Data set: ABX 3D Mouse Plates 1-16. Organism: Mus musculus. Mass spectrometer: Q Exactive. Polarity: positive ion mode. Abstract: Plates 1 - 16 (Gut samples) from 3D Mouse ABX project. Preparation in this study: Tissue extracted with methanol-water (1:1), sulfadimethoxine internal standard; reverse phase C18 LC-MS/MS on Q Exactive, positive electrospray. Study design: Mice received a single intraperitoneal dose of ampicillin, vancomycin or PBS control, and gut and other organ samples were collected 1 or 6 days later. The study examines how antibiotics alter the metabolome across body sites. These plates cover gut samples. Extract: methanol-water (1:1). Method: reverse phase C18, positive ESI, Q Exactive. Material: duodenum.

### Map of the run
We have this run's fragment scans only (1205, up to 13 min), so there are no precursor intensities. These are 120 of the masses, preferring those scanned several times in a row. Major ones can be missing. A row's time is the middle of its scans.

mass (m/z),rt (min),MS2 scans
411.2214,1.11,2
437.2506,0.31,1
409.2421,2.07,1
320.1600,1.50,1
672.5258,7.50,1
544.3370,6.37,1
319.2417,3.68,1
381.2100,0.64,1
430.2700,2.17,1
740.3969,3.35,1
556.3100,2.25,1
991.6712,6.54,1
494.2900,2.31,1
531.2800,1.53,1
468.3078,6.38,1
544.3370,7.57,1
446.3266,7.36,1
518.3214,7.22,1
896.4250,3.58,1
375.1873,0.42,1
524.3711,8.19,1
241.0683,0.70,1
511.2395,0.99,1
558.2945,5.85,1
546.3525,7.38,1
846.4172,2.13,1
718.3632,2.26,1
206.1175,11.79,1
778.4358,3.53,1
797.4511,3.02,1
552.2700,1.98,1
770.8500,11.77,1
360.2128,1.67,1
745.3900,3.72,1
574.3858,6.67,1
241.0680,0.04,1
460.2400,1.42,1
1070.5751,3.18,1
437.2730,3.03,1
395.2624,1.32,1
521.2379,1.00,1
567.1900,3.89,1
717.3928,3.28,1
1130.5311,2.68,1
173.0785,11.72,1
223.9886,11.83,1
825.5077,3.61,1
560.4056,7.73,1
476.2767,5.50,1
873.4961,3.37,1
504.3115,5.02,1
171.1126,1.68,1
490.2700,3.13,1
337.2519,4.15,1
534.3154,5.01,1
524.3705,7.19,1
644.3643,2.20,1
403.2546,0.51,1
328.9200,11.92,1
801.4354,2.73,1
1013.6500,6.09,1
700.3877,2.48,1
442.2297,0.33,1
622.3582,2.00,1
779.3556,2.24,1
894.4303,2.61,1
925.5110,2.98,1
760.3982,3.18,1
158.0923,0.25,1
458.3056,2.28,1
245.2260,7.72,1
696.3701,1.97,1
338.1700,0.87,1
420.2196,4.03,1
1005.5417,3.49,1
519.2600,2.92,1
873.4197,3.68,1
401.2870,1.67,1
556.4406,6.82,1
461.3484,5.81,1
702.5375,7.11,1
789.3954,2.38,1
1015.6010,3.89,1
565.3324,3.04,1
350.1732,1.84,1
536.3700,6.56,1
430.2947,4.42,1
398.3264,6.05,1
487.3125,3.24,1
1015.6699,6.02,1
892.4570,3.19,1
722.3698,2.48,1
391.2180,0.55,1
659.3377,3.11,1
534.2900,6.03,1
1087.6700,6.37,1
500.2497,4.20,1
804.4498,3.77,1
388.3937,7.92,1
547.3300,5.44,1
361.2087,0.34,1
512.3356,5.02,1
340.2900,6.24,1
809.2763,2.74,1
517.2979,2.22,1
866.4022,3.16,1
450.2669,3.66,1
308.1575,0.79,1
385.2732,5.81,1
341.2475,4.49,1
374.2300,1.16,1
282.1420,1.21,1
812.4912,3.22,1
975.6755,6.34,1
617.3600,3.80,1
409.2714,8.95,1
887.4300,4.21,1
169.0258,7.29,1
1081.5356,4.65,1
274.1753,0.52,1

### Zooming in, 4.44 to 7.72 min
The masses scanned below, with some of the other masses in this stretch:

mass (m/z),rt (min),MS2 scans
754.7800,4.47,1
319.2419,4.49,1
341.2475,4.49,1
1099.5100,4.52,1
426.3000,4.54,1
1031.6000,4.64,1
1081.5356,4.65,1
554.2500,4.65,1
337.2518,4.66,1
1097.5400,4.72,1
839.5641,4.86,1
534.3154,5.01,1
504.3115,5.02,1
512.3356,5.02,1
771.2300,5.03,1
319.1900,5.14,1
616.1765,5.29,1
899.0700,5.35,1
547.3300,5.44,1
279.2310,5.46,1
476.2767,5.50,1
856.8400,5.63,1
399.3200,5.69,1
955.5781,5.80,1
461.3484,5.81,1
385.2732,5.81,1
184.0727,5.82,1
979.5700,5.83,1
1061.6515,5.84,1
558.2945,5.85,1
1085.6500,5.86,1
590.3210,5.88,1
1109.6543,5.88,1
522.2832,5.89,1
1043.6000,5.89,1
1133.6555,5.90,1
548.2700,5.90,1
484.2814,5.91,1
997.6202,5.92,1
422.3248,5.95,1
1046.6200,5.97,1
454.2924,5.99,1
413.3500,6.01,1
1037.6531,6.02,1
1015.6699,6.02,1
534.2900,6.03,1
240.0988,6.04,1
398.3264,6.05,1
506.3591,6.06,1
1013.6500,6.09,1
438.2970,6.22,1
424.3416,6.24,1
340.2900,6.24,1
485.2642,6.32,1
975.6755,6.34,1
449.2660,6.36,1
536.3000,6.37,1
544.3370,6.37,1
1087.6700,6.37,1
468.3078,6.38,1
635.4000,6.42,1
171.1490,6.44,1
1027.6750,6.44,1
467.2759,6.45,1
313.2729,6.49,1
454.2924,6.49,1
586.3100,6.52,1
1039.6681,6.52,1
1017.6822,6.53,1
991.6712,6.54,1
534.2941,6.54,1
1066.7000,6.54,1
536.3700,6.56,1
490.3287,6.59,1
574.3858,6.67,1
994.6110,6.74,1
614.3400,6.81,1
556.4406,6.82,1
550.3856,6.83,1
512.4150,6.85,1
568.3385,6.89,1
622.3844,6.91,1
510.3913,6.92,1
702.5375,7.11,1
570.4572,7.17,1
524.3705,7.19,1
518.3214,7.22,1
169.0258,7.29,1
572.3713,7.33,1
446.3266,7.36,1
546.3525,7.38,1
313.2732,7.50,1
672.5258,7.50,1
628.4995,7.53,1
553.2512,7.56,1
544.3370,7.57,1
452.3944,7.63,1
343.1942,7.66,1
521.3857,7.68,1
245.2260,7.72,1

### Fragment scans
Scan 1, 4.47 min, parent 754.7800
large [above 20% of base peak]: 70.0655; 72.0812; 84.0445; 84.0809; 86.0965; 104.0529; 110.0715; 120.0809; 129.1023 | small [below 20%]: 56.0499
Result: Small ions: 120.0809 C8H10N+, 86.0965 C5H12N+, 84.0809 C5H10N+, 84.0445 C4H6NO+, 72.0812 C4H10N+, 70.0655 C4H8N+, 56.0499 C3H6N+. Ranked ion formulas (unconfirmed): C52H100NO+ 0.65.

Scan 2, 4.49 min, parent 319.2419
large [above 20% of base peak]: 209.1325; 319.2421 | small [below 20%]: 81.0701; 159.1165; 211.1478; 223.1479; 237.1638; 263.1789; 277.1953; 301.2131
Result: Tentative composition C24H31+.
Assigned peaks:
  81.0701 C6H9+
  159.1165 C12H15+
  209.1325 C16H17+
  211.1478 C16H19+
  223.1479 C17H19+ (loss of C7H12)
  237.1638 C18H21+ (loss of C6H10)
  263.1789 C20H23+ (loss of C4H8)
  277.1953 C21H25+ (loss of C3H6)
  319.2421 precursor

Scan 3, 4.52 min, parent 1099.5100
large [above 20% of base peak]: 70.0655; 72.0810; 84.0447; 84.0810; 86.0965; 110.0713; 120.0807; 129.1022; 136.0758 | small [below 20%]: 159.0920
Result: Small ions: 159.0920 C10H11N2+, 136.0758 C8H10NO+, 120.0807 C8H10N+, 110.0713 C5H8N3+, 86.0965 C5H12N+, 84.0810 C5H10N+, 84.0447 C4H6NO+, 72.0810 C4H10N+, 70.0655 C4H8N+.

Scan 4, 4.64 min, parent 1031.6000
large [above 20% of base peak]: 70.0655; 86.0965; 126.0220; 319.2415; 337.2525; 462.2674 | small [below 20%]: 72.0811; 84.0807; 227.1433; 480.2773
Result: Small ions: 86.0965 C5H12N+, 84.0807 C5H10N+, 72.0811 C4H10N+, 70.0655 C4H8N+.

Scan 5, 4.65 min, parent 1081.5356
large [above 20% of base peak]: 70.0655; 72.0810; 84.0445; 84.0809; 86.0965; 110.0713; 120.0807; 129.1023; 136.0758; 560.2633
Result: Small ions: 136.0758 C8H10NO+, 120.0807 C8H10N+, 110.0713 C5H8N3+, 86.0965 C5H12N+, 84.0809 C5H10N+, 84.0445 C4H6NO+, 72.0810 C4H10N+, 70.0655 C4H8N+.

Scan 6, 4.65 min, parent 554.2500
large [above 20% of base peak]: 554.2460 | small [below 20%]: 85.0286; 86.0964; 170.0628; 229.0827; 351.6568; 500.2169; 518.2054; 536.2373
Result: Small ions: 86.0964 C5H12N+, 85.0286 C4H5O2+. Ranked ion formulas (unconfirmed): C29H36N3O8+ 0.22.

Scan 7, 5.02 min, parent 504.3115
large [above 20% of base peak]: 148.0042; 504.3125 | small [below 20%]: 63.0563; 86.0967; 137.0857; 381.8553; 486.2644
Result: Likely formula C27H47NO4S ([M+Na]+, ion C27H47NNaO4S+). Another ion of the same compound would help confirm this.
Assigned peaks:
  86.0967 C5H12N+
  148.0042 C2H7NNaO3S+
  504.3125 precursor

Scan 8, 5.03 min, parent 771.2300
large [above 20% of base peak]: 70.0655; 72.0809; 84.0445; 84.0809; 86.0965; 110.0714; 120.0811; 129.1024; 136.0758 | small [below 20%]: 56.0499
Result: Small ions: 136.0758 C8H10NO+, 120.0811 C8H10N+, 110.0714 C5H8N3+, 86.0965 C5H12N+, 84.0809 C5H10N+, 84.0445 C4H6NO+, 72.0809 C4H10N+, 70.0655 C4H8N+, 56.0499 C3H6N+.

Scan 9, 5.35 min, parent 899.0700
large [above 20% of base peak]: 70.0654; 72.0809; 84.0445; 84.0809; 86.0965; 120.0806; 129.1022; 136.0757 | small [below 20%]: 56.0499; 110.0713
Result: Small ions: 136.0757 C8H10NO+, 120.0806 C8H10N+, 110.0713 C5H8N3+, 86.0965 C5H12N+, 84.0809 C5H10N+, 84.0445 C4H6NO+, 72.0809 C4H10N+, 70.0654 C4H8N+, 56.0499 C3H6N+.

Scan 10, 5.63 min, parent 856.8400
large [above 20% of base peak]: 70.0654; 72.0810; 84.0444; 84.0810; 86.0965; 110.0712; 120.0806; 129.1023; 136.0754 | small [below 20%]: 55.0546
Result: Small ions: 136.0754 C8H10NO+, 120.0806 C8H10N+, 110.0712 C5H8N3+, 86.0965 C5H12N+, 84.0810 C5H10N+, 84.0444 C4H6NO+, 72.0810 C4H10N+, 70.0654 C4H8N+, 55.0546 C4H7+.

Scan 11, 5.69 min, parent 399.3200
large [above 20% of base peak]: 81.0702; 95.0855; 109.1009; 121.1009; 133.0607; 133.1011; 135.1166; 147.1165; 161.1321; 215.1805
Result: [M+H]+ of C22H42N2O4; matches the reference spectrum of CCCCCCCCCCCCCCCCCC(=O)NC(CC(N)=O)C(=O)O. Chain, branch and double-bond positions are not determined.
Assigned peaks:
  81.0702 C6H9+
  95.0855 C7H11+
  109.1009 C8H13+
  121.1009 C9H13+
  133.0607 C4H9N2O3+
  133.1011 C10H13+
  135.1166 C10H15+
  147.1165 C11H15+
  161.1321 C12H17+

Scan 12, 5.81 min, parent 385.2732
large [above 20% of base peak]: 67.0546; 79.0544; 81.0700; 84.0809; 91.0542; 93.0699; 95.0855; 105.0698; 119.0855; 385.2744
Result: Small ions: 119.0855 C9H11+, 105.0698 C8H9+, 95.0855 C7H11+, 93.0699 C7H9+, 91.0542 C7H7+, 84.0809 C5H10N+, 81.0700 C6H9+, 79.0544 C6H7+, 67.0546 C5H7+.

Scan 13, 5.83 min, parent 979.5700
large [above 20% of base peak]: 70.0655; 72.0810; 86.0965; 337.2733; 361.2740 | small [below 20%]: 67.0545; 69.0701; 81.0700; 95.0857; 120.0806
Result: Tentative composition C52H79N6O12+. Another ion of the same compound would help confirm this.
Assigned peaks:
  67.0545 C5H7+
  69.0701 C5H9+
  70.0655 C4H8N+
  72.0810 C4H10N+
  81.0700 C6H9+
  86.0965 C5H12N+
  95.0857 C7H11+
  120.0806 C8H10N+
  337.2733 C21H37O3+
  361.2740 C23H37O3+

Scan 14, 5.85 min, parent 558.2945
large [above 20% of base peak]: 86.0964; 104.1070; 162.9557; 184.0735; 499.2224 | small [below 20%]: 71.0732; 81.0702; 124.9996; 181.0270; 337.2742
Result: Likely the lipid LPC 18:2 (C26H50NO7P, [M+K]+).
Assigned peaks:
  81.0702 C6H9+
  86.0964 C5H12N+
  104.1070 C5H14NO+
  162.9557 C2H5KO4P+
  337.2742 C21H37O3+
  499.2224 C23H41KO7P+ (loss of C3H9N)

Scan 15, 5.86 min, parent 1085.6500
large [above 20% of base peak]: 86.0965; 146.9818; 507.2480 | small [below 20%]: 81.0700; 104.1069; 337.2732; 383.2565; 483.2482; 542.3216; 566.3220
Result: A weak lead: LPC 19:3, C27H50NO7P, [2M+Na]+. Another ion of the same compound would help confirm this.
Assigned peaks:
  81.0700 C6H9+
  86.0965 C5H12N+
  104.1069 C5H14NO+
  146.9818 C2H5NaO4P+

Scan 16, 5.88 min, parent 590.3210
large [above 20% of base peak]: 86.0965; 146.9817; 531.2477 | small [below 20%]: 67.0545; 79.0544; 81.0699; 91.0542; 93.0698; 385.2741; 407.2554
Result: A weak lead: LPC 22:6, C30H50NO7P, [M+Na]+.
Assigned peaks:
  67.0545 C5H7+
  79.0544 C6H7+
  81.0699 C6H9+
  86.0965 C5H12N+
  91.0542 C7H7+
  93.0698 C7H9+
  146.9817 C2H5NaO4P+
  385.2741 C25H37O3+
  531.2477 C27H41NaO7P+ (loss of C3H9N)

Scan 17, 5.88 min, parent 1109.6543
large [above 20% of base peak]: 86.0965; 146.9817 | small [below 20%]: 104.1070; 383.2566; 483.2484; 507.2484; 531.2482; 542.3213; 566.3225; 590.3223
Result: Tentative composition C56H100N2NaO14P2+.
Assigned peaks:
  86.0965 C5H12N+
  104.1070 C5H14NO+
  146.9817 C2H5NaO4P+

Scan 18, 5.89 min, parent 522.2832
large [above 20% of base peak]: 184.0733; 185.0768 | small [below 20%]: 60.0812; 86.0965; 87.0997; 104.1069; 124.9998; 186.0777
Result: Likely the lipid LPS 18:2 (C24H44NO9P, [M+H]+). This scan alone may not settle the call.
Assigned peaks:
  86.0965 C5H12N+
  104.1069 C5H14NO+
  124.9998 C2H6O4P+
  184.0733 C5H15NO4P+

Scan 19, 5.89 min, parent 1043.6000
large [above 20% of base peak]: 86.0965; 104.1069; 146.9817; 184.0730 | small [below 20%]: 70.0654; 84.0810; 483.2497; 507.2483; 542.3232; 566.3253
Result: Small ions: 104.1069 C5H14NO+, 86.0965 C5H12N+, 84.0810 C5H10N+, 70.0654 C4H8N+.

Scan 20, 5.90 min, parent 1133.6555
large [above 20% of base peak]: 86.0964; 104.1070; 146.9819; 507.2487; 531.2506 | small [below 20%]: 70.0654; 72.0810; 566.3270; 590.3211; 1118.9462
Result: Small ions: 104.1070 C5H14NO+, 86.0964 C5H12N+, 72.0810 C4H10N+, 70.0654 C4H8N+.

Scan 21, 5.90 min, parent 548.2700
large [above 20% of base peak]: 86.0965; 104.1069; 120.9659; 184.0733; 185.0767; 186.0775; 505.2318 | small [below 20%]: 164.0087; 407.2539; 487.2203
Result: Small ions: 104.1069 C5H14NO+, 86.0965 C5H12N+.

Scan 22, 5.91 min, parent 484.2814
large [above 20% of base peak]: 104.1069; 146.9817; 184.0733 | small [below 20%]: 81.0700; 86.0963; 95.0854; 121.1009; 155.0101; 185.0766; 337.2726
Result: Small ions: 121.1009 C9H13+, 104.1069 C5H14NO+, 95.0854 C7H11+, 86.0963 C5H12N+, 81.0700 C6H9+.

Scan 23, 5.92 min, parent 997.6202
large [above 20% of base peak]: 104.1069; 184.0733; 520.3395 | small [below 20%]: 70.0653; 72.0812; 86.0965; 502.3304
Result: Small ions: 104.1069 C5H14NO+, 86.0965 C5H12N+.

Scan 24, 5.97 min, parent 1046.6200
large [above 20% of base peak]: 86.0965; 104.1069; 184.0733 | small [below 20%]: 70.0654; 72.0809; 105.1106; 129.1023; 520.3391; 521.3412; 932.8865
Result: Small ions: 104.1069 C5H14NO+, 86.0965 C5H12N+, 70.0654 C4H8N+.

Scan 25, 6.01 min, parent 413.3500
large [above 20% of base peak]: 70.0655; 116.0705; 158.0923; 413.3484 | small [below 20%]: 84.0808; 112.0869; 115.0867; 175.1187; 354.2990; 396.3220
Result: Level 3: C22H44N4O3 | [M+H]+ | C16:0 N-Acyl Arginine or isomer | CCCCCCCCCCCCCCCC(=O)NC(CCCNC(=N)N)C(=O)O Chain isomers are possible.
Assigned peaks:
  70.0655 C4H8N+
  112.0869 C5H10N3+
  115.0867 C5H11N2O+
  116.0705 C5H10NO2+
  158.0923 C6H12N3O2+
  175.1187 C6H15N4O2+
  396.3220 C22H42N3O3+ (loss of NH3)
  413.3484 precursor

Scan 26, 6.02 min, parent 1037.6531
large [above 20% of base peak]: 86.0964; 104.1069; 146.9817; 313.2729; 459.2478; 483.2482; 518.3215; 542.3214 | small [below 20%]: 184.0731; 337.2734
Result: Likely the lipid LPC 17:1 (C25H50NO7P, [2M+Na]+). Another ion of the same compound would help confirm this.
Assigned peaks:
  86.0964 C5H12N+
  104.1069 C5H14NO+
  146.9817 C2H5NaO4P+
  313.2729 C19H37O3+
  518.3215 C24H50NNaO7P+

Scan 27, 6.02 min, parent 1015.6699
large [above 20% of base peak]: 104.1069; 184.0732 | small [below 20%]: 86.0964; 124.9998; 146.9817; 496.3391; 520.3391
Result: Comes out with scan 26, and the two masses fit one molecule, C25H50NO7P, as [2M+Na]+ there and [2M+H]+ here. A weak lead: LPC 17:1 or its isomer PC O-17:1, C25H50NO7P, [2M+H]+. Another ion of the same compound would help confirm this.
Assigned peaks:
  86.0964 C5H12N+
  104.1069 C5H14NO+
  184.0732 C5H15NO4P+
  496.3391 C24H51NO7P+

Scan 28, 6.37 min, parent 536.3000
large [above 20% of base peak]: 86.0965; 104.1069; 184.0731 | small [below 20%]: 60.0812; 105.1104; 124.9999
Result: Tentative composition C24H50KNO7P+. What was isolated is the M+2 isotope of that ion.

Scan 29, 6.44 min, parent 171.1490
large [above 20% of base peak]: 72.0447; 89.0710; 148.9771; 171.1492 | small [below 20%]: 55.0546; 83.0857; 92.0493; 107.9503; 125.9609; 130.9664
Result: Tentatively 3-Cyclohexyl-1,1-dimethylurea, CN(C)C(=O)NC1CCCCC1 (C9H18N2O, [M+H]+).
Assigned peaks:
  55.0546 C4H7+
  72.0447 C3H6NO+ (loss of C6H13N)
  83.0857 C6H11+ (loss of C3H8N2O)
  89.0710 C3H9N2O+ (loss of C6H10)
  92.0493 C6H6N+
  171.1492 precursor
Candidates for C9H18N2O [M+H]+, with the chance of each:
  3-Cyclohexyl-1,1-dimethylurea, CN(C)C(=O)NC1CCCCC1 (0.57)
  none of these (0.43)

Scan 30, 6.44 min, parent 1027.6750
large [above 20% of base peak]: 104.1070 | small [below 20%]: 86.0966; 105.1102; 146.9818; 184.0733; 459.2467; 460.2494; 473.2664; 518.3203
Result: Small ions: 104.1070 C5H14NO+, 86.0966 C5H12N+.

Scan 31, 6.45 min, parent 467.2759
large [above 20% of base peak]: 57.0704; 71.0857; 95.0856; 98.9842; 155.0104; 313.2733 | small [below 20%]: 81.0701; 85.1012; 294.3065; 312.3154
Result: Tentative composition C22H44O8P+.
Assigned peaks:
  57.0704 C4H9+
  71.0857 C5H11+
  81.0701 C6H9+
  85.1012 C6H13+
  95.0856 C7H11+
  98.9842 H4O4P+
  155.0104 C3H8O5P+
  313.2733 C19H37O3+

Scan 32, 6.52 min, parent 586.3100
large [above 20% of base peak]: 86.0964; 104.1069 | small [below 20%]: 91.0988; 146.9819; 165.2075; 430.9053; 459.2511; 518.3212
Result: Small ions: 104.1069 C5H14NO+, 86.0964 C5H12N+. Ranked ion formulas (unconfirmed): C27H50NNaO9P+ 0.10.

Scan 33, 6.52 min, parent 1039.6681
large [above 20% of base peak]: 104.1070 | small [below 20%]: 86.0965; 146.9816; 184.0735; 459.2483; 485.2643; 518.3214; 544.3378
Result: Likely the lipid LPC 18:2 (C26H50NO7P, [2M+H]+). Another ion of the same compound would help confirm this.
Assigned peaks:
  86.0965 C5H12N+
  104.1070 C5H14NO+
  184.0735 C5H15NO4P+

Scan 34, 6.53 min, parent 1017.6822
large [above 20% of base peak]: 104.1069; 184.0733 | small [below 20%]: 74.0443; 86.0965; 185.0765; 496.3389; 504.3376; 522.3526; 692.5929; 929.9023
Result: Small ions: 104.1069 C5H14NO+, 86.0965 C5H12N+.

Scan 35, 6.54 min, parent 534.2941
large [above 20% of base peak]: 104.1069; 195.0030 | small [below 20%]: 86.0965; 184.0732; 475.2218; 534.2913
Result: Likely the lipid LPC 16:0 (C24H50NO7P, [M+K]+).
Assigned peaks:
  86.0965 C5H12N+
  104.1069 C5H14NO+
  475.2218 C21H41KO7P+ (loss of C3H9N)
  534.2913 precursor

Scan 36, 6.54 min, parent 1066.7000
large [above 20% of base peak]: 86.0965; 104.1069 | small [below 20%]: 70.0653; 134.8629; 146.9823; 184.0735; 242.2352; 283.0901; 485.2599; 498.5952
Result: Small ions: 104.1069 C5H14NO+, 86.0965 C5H12N+, 70.0653 C4H8N+.

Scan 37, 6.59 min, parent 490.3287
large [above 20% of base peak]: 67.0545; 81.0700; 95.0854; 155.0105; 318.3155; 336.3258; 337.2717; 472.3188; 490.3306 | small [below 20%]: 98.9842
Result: Likely the lipid LPE O-20:3 (C25H48NO6P, [M+H]+).
Assigned peaks:
  67.0545 C5H7+
  81.0700 C6H9+
  95.0854 C7H11+
  98.9842 H4O4P+
  155.0105 C3H8O5P+
  318.3155 C22H40N+
  336.3258 C22H42NO+
  472.3188 C25H47NO5P+ (loss of H2O)
  490.3306 precursor

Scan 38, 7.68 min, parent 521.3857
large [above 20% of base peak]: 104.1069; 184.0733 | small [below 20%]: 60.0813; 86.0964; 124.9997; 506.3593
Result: Small ions: 104.1069 C5H14NO+, 86.0964 C5H12N+.

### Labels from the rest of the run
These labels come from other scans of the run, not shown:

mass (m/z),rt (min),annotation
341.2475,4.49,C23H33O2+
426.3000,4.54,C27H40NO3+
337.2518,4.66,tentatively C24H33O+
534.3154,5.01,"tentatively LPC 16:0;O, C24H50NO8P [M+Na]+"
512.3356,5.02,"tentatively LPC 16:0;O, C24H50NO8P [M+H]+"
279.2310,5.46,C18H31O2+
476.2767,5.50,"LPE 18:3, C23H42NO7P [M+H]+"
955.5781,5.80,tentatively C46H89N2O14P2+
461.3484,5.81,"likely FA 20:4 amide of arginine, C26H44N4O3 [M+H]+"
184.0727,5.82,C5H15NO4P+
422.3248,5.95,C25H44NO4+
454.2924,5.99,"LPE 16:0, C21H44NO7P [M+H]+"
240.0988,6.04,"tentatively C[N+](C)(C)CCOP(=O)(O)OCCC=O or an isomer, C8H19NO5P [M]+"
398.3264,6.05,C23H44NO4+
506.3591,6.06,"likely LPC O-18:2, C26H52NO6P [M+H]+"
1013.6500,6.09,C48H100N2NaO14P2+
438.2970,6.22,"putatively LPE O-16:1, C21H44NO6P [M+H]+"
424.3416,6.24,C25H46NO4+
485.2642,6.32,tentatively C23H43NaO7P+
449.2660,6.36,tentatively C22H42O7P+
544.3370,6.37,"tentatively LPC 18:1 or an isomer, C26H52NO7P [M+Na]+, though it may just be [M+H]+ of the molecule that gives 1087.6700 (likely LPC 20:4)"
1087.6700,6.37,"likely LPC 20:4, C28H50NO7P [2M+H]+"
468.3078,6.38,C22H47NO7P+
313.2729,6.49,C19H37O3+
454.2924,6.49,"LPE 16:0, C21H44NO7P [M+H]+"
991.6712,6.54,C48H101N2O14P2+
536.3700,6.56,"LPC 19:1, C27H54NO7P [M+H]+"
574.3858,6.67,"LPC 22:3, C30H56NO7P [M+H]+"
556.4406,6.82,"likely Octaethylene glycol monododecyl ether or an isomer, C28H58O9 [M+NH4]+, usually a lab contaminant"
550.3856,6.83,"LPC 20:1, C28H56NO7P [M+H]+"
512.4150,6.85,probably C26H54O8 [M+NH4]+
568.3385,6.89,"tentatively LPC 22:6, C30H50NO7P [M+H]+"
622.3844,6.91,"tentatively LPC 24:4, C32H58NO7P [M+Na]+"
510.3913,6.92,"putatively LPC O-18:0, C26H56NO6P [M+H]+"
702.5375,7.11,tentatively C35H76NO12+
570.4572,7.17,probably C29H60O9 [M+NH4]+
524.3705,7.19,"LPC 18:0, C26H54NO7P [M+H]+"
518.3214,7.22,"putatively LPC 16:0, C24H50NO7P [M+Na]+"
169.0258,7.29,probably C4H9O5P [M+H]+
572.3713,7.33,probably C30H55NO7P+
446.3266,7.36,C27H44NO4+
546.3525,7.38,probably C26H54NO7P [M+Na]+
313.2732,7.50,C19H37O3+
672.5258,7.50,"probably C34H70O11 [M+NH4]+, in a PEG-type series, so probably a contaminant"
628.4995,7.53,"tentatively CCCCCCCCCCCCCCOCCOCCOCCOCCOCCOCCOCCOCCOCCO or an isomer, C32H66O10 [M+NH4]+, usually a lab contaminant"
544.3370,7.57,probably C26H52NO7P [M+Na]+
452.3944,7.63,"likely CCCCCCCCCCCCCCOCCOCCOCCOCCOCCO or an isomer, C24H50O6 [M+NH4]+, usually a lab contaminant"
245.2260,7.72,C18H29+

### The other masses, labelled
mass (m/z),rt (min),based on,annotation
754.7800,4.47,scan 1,unknown
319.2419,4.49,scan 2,tentatively C24H31+
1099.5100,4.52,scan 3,unknown
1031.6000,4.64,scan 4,unknown
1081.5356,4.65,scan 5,unknown
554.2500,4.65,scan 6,unknown
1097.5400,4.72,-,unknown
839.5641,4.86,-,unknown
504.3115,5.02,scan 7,probably C27H47NO4S [M+Na]+
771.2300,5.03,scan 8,unknown
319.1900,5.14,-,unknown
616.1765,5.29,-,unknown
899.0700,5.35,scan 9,unknown
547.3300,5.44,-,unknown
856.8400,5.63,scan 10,unknown
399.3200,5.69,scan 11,"putatively CCCCCCCCCCCCCCCCCC(=O)NC(CC(N)=O)C(=O)O or an isomer, C22H42N2O4 [M+H]+"
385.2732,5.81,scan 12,unknown
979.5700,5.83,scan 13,tentatively C52H79N6O12+
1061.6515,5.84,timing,probably [2M+Na]+ of the molecule that gives 558.2945 (likely LPC 18:2)
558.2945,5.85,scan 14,"likely LPC 18:2, C26H50NO7P [M+K]+"
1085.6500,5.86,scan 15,"tentatively LPC 19:3, C27H50NO7P [2M+Na]+"
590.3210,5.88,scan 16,"tentatively LPC 22:6, C30H50NO7P [M+Na]+"
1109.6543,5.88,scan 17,tentatively C56H100N2NaO14P2+
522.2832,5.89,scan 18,"likely LPS 18:2, C24H44NO9P [M+H]+"
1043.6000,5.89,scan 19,unknown
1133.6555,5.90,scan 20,unknown
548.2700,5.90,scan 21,unknown
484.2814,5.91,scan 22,unknown
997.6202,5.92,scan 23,unknown
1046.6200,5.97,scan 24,unknown
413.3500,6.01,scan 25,"tentatively C16:0 N-Acyl Arginine or an isomer, C22H44N4O3 [M+H]+"
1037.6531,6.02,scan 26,"likely LPC 17:1, C25H50NO7P [2M+Na]+"
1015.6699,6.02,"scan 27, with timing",probably [2M+H]+ of the molecule that gives 1037.6531 (likely LPC 17:1)
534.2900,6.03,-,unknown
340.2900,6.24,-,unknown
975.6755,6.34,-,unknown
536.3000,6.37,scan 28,perhaps an isotope peak of C24H50KNO7P+
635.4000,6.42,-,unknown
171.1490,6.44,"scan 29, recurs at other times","tentatively 3-Cyclohexyl-1,1-dimethylurea, C9H18N2O [M+H]+ (perhaps background, or a peak's tail)"
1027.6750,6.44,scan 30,unknown
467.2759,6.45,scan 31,tentatively C22H44O8P+
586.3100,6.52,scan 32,unknown
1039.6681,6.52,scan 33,"likely LPC 18:2, C26H50NO7P [2M+H]+"
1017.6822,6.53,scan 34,unknown
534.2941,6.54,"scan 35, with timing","likely LPC 16:0, C24H50NO7P [M+K]+, though it may just be [M+2Na-H]+ of the molecule that gives 490.3287 (likely LPE O-20:3)"
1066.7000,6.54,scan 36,unknown
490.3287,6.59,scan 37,"likely LPE O-20:3, C25H48NO6P [M+H]+"
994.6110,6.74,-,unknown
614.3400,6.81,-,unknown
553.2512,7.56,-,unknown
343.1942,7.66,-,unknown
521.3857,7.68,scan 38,unknown

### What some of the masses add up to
- At 5.85 min, 2 masses probably come from one molecule, likely LPC 18:2 (C26H50NO7P): 558.2945 [M+K]+ and 1061.6515 [2M+Na]+.
- At 6.02 min, 2 masses probably come from one molecule, likely LPC 17:1 (C25H50NO7P): 1037.6531 [2M+Na]+ and 1015.6699 [2M+H]+.